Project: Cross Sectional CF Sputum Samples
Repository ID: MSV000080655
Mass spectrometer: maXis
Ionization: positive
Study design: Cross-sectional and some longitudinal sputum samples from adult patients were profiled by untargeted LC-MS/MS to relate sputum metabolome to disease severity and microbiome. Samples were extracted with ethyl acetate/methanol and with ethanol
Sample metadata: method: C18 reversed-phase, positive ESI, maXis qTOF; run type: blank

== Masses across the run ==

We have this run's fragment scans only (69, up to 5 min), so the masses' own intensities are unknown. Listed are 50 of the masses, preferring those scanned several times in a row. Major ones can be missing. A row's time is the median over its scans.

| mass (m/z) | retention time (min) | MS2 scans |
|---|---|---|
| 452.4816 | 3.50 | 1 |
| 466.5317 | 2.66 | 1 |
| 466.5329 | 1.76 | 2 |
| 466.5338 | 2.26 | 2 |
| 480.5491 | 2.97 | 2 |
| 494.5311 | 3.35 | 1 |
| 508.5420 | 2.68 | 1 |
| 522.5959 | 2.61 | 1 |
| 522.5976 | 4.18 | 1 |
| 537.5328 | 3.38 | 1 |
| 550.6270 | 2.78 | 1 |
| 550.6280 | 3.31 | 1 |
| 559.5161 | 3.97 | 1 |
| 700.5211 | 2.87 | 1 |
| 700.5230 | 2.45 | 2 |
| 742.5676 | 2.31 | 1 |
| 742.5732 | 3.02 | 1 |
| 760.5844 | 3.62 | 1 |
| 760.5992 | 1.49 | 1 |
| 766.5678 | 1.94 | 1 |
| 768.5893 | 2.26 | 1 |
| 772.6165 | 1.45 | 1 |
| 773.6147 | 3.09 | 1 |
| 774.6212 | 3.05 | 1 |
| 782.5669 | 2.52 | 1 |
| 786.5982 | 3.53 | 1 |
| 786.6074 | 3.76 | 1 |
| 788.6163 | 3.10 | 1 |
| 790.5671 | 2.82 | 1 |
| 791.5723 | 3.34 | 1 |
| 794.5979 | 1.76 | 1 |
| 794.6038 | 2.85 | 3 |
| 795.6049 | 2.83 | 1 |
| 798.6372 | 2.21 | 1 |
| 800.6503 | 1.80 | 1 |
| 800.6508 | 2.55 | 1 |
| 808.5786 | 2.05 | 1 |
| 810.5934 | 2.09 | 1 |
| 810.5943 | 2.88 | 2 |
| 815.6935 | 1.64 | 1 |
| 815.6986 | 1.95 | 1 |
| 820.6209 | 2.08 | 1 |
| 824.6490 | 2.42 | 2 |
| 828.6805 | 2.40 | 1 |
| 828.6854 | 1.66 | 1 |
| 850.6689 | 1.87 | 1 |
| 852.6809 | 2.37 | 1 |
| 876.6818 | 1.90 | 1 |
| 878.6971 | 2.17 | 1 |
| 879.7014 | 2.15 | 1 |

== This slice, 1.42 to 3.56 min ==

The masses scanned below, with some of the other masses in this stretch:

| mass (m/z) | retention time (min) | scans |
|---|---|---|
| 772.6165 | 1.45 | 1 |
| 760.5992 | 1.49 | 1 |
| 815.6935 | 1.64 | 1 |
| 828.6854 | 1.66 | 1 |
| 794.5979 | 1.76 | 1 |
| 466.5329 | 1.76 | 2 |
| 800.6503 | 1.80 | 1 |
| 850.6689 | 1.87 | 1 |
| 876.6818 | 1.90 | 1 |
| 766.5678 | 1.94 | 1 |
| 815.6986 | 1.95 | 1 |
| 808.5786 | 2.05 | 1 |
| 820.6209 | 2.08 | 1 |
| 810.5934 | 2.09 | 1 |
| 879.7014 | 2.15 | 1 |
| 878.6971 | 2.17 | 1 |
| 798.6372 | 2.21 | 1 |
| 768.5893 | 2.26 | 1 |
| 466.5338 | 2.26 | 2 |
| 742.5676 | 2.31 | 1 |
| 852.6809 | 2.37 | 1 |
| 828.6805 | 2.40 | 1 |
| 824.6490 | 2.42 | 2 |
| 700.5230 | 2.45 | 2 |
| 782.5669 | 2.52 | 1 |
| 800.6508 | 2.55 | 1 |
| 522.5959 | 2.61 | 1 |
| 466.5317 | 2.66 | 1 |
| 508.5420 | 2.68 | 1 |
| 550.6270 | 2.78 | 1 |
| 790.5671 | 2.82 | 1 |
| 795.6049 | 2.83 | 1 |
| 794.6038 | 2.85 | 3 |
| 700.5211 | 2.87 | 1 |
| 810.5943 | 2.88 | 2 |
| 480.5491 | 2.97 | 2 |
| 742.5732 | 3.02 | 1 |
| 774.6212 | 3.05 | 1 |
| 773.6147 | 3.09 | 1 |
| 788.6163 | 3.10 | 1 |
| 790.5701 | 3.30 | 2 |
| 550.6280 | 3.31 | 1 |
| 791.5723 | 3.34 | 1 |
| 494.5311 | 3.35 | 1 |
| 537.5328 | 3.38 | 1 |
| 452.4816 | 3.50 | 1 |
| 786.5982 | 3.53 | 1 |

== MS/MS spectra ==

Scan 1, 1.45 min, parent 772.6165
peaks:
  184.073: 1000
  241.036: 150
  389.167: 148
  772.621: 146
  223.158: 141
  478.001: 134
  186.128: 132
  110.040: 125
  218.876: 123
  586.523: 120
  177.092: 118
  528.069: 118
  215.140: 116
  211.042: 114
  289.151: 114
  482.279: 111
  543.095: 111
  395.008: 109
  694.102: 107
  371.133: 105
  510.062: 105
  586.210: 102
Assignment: Lipid: PC O-36:2 (C44H86NO7P, [M+H]+).
Assigned peaks: 177.092 = C11H13O2+ | 186.128 = C13H16N+ | 772.621 = C44H87NO7P+ (precursor)

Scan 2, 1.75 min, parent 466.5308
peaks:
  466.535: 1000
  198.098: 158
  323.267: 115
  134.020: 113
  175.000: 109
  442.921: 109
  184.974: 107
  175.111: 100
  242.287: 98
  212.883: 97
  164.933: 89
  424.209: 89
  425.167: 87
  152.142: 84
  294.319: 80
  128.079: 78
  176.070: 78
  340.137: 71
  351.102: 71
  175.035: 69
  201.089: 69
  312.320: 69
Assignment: Tentative composition C32H68N+. This scan alone may not settle the call.

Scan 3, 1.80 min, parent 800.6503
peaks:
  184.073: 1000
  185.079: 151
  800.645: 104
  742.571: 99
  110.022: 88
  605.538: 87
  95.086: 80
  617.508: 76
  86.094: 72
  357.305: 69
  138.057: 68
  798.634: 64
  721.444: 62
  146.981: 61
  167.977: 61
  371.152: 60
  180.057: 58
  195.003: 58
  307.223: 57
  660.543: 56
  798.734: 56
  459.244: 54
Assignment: Probably PC O-38:2, C46H90NO7P, as [M+H]+.
Assigned peaks: 95.086 = C7H11+ | 742.571 = C42H81NO7P+ loss of C4H10 | 800.645 = C46H91NO7P+ (precursor)

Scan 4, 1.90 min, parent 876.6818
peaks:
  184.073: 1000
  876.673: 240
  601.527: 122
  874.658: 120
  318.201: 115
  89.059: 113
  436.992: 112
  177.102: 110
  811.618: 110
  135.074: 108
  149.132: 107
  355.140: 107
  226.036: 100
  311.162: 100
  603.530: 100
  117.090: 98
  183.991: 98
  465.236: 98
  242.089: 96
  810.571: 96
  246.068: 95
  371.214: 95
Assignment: [M+H]+ of PC O-44:6, C52H94NO7P (rule-based lipid annotation).
Assigned peaks: 149.132 = C11H17+ | 811.618 = C50H86NO5P+•

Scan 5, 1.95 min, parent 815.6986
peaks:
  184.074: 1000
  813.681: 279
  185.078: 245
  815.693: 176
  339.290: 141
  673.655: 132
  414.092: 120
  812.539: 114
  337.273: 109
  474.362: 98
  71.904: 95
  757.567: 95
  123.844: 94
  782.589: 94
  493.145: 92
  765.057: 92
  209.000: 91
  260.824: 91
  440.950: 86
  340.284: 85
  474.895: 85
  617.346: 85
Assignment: Level 3: SM 42:1;O2 | C47H95N2O6P | [M+H]+.
Assigned peaks: 337.273 = C21H37O3+ | 340.284 = C20H38NO3+ | 815.693 = C47H96N2O6P+ (precursor)

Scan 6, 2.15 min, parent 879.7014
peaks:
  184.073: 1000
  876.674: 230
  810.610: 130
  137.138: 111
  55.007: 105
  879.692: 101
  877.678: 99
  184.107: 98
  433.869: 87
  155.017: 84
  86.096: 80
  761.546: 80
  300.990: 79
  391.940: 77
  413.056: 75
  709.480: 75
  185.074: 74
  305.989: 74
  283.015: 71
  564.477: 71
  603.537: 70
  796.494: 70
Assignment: A weak lead: PC O-44:5, C52H96NO7P, [M+H]+. The selected precursor is its M+1 isotope peak.

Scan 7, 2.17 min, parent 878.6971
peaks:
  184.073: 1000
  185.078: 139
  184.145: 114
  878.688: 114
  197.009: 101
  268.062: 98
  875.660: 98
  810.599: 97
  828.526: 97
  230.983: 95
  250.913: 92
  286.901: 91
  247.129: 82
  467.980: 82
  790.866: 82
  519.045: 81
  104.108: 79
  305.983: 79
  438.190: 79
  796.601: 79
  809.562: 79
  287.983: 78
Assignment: Lipid: PC O-44:5 (C52H96NO7P, [M+H]+).

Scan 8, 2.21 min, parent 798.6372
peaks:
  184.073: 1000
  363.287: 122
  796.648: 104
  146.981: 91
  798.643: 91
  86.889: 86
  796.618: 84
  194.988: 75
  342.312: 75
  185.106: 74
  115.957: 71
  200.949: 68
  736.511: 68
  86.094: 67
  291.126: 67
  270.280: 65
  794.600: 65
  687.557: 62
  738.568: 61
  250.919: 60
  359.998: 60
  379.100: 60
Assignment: Probably PC O-38:3, C46H88NO7P, as [M+H]+.
Assigned peaks: 270.280 = C17H36NO+ | 363.287 = C23H39O3+ | 798.643 = C46H89NO7P+ (precursor)

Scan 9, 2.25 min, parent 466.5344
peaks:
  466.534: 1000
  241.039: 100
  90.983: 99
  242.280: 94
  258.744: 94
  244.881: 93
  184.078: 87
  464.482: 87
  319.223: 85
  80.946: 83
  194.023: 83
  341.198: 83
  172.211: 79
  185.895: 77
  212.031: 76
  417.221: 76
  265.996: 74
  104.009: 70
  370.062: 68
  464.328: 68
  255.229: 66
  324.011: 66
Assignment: Tentative composition C32H68N+.

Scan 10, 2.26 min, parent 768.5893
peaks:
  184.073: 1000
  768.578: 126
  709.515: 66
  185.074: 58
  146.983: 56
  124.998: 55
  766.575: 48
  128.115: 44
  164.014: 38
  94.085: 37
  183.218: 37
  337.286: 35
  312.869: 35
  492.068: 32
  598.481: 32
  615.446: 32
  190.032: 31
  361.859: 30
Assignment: Composition C44H83NO7P+; not identified further. Class: Glycerophospholipids.
Assigned peaks: 709.515 = C41H74O7P+ loss of C3H9N

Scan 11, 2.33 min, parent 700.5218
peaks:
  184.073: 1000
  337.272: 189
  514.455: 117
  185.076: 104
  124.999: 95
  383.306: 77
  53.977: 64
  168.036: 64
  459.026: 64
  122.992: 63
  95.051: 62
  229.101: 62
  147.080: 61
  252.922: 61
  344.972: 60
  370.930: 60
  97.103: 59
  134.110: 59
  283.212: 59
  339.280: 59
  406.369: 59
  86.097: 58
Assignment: Fragments with one fitting formula: 86.097 C5H12N+.

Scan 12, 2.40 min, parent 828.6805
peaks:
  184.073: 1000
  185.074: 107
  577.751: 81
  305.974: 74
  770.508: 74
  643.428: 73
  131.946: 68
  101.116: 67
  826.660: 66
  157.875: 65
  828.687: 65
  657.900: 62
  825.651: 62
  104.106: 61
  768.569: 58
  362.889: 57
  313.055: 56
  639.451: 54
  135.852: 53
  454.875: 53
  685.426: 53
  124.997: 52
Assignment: [M+H]+ of PC O-40:2, C48H94NO7P (rule-based lipid annotation).
Assigned peaks: 104.106 = C5H14NO+ | 828.687 = C48H95NO7P+ (precursor)

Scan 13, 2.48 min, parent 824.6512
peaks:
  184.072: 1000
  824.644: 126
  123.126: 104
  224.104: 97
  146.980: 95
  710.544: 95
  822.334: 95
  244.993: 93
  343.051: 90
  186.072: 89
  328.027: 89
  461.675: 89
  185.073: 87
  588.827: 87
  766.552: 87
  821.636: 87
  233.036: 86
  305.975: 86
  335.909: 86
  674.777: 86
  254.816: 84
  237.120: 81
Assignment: A weak lead: PC O-40:4, C48H90NO7P, [M+H]+.
Assigned peaks: 224.104 = C8H19NO4P+ | 233.036 = C12H10O3P+ | 710.544 = C41H77NO6P+ loss of C7H14O | 824.644 = C48H91NO7P+ (precursor)

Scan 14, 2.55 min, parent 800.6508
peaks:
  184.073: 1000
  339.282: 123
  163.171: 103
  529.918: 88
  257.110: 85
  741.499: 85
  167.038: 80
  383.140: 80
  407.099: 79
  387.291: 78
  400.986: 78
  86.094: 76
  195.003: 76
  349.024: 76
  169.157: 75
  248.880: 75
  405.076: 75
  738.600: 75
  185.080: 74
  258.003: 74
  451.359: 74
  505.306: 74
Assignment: Level 3: PC O-38:2 | C46H90NO7P | [M+H]+.
Assigned peaks: 387.291 = C25H39O3+

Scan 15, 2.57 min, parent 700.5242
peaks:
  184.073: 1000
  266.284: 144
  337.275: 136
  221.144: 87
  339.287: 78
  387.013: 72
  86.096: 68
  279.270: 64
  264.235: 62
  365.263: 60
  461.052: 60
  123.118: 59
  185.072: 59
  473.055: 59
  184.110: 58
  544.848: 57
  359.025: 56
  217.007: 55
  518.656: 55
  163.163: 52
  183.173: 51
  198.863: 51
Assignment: Tentative composition C39H75NO7P+.
Assigned peaks: 86.096 = C5H12N+ | 123.118 = C9H15+ | 184.110 = C6H19NO3P+ | 266.284 = C18H36N+ | 279.270 = C19H35O+ | 337.275 = C21H37O3+

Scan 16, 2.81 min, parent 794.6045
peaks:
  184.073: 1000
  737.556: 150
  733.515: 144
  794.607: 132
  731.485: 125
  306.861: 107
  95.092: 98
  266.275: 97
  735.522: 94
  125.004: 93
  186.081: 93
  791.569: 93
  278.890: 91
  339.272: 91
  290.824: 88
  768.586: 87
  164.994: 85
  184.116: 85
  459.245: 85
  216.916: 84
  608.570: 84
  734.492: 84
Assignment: Level 3: PC O-38:5 | C46H84NO7P | [M+H]+. Only the total of carbons and double bonds is known.
Assigned peaks: 164.994 = C4H6O5P+ | 768.586 = C44H83NO7P+ loss of C2H2 | 794.607 = C46H85NO7P+ (precursor)

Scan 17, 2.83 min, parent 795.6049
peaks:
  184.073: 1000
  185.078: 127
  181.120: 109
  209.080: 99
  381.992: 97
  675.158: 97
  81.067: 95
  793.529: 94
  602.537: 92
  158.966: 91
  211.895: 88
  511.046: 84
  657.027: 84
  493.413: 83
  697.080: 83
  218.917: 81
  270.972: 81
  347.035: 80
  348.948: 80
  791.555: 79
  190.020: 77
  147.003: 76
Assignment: A weak lead: PC O-38:5, C46H84NO7P, [M+H]+. The selected precursor is its M+1 isotope peak.

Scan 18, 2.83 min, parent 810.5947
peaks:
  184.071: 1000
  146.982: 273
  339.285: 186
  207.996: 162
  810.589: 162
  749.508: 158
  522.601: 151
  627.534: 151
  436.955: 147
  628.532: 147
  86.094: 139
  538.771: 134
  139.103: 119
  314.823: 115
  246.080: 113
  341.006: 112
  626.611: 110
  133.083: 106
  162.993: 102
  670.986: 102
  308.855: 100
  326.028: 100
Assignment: Tentative composition C46H85NO8P+. This scan alone may not settle the call.

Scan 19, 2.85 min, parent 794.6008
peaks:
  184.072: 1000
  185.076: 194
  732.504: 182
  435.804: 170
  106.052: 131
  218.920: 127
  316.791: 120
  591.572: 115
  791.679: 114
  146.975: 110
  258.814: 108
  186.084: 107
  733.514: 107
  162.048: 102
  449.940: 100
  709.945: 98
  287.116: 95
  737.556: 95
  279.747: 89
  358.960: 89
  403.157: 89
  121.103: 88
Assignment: [M+H]+ of PC O-38:5, C46H84NO7P (rule-based lipid annotation).
Assigned peaks: 591.572 = C39H75O3+

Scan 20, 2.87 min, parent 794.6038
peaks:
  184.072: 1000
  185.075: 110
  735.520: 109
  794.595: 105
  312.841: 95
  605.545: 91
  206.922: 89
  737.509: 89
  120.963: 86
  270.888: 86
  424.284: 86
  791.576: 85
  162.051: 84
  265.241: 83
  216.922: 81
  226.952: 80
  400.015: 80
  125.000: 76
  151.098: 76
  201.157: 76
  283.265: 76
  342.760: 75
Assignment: Composition C46H85NO7P+; not identified further.
Assigned peaks: 125.000 = C2H6O4P+ | 151.098 = C6H15O4+ | 283.265 = C18H35O2+

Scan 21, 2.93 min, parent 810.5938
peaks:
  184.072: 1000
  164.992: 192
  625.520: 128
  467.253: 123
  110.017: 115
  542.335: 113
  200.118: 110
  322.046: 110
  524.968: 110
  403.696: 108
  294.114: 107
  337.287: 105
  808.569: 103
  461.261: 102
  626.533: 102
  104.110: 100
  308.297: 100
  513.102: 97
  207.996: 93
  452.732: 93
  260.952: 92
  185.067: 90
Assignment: A weak lead: PC 38:4, C46H84NO8P, [M+H]+. This scan alone may not settle the call.
Assigned peaks: 294.114 = C18H16NO3+ | 308.297 = C20H38NO+ | 467.253 = C25H40O6P+ | 542.335 = C29H51O7P+•

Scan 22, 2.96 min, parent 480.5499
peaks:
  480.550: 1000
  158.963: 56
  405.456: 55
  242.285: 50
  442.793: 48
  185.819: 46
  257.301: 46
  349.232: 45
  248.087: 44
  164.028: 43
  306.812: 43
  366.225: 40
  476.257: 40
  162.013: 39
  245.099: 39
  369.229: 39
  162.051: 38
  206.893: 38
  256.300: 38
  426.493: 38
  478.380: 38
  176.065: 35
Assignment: Tentative composition C33H70N+.

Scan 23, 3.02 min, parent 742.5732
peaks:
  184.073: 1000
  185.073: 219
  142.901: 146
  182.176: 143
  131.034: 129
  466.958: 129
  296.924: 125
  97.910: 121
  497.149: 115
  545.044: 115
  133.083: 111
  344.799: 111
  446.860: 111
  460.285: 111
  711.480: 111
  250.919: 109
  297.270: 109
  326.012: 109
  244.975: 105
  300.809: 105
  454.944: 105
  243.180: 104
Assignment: Lipid: PC O-34:3 (C42H80NO7P, [M+H]+).
Assigned peaks: 131.034 = C5H7O4+ | 460.285 = C23H43NO6P+

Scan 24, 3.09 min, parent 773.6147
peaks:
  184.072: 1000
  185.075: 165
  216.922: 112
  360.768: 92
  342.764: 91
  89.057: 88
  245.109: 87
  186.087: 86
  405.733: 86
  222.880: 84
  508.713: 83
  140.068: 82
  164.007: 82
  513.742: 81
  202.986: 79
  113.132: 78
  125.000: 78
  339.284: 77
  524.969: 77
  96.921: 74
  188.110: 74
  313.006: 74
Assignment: Tentative composition C43H86N2O7P+.
Assigned peaks: 113.132 = C8H17+ | 125.000 = C2H6O4P+ | 202.986 = C5H4N2O5P+

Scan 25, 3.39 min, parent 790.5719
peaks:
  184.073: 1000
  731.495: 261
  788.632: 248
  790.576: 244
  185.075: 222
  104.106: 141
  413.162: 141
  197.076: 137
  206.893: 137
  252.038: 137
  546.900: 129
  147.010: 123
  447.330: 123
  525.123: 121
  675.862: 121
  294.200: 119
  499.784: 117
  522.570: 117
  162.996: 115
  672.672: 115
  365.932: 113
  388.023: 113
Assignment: A weak lead: PC O-38:6;O, C46H82NO8P, [M+H-H2O]+.

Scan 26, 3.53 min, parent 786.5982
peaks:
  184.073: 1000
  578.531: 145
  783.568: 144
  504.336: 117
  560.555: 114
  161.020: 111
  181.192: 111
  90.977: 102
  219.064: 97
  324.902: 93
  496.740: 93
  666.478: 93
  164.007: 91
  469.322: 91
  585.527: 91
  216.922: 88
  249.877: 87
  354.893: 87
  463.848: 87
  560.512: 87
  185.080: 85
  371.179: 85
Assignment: [M+H]+ of PC 36:2, C44H84NO8P (rule-based lipid annotation).
Assigned peaks: 219.064 = C12H11O4+ | 578.531 = C33H73NO4P+

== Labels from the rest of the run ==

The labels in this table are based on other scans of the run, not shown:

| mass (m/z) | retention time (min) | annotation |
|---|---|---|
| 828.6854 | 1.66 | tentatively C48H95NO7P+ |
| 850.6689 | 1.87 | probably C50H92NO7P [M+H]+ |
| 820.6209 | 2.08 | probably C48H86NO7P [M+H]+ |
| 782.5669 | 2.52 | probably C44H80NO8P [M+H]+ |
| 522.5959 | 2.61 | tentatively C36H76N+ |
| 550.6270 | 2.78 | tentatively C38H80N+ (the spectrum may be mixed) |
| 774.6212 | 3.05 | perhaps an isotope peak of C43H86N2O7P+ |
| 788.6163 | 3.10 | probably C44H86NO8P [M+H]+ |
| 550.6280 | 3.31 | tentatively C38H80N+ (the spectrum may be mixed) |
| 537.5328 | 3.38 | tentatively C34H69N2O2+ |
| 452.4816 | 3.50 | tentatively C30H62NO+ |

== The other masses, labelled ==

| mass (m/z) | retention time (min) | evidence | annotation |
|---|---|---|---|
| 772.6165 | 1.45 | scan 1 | PC O-36:2, C44H86NO7P [M+H]+ |
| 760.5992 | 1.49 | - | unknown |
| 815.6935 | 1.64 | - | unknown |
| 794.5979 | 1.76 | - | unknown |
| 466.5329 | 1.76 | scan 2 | tentatively C32H68N+ |
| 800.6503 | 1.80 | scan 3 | likely PC O-38:2, C46H90NO7P [M+H]+ |
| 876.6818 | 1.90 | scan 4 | PC O-44:6, C52H94NO7P [M+H]+ |
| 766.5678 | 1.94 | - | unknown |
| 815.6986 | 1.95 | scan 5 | SM 42:1;O2, C47H95N2O6P [M+H]+ |
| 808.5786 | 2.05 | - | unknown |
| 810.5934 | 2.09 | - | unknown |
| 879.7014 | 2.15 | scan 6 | perhaps an isotope peak of C52H97NO7P+ |
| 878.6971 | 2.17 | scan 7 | PC O-44:5, C52H96NO7P [M+H]+ |
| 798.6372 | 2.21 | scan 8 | likely PC O-38:3, C46H88NO7P [M+H]+ |
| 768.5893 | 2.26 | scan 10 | C44H83NO7P+ |
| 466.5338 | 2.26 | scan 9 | tentatively C32H68N+ |
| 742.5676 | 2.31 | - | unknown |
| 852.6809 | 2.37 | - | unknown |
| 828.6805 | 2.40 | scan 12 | PC O-40:2, C48H94NO7P [M+H]+ |
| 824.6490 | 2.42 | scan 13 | tentatively PC O-40:4, C48H90NO7P [M+H]+ |
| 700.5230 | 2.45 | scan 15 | tentatively C39H75NO7P+ |
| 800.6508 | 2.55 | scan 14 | PC O-38:2, C46H90NO7P [M+H]+ |
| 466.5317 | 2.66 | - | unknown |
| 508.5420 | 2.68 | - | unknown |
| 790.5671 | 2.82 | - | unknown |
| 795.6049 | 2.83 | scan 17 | perhaps an isotope peak of C46H85NO7P+ |
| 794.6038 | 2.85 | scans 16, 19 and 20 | PC O-38:5, C46H84NO7P [M+H]+ |
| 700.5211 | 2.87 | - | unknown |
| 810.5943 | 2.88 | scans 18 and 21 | tentatively PC 38:4, C46H84NO8P [M+H]+ |
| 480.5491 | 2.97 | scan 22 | tentatively C33H70N+ |
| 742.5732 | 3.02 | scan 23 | PC O-34:3, C42H80NO7P [M+H]+ |
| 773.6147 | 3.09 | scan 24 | tentatively C43H86N2O7P+ |
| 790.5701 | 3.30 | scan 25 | tentatively PC O-38:6;O, C46H82NO8P [M+H-H2O]+ |
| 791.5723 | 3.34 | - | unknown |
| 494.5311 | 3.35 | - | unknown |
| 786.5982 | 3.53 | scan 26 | PC 36:2, C44H84NO8P [M+H]+ |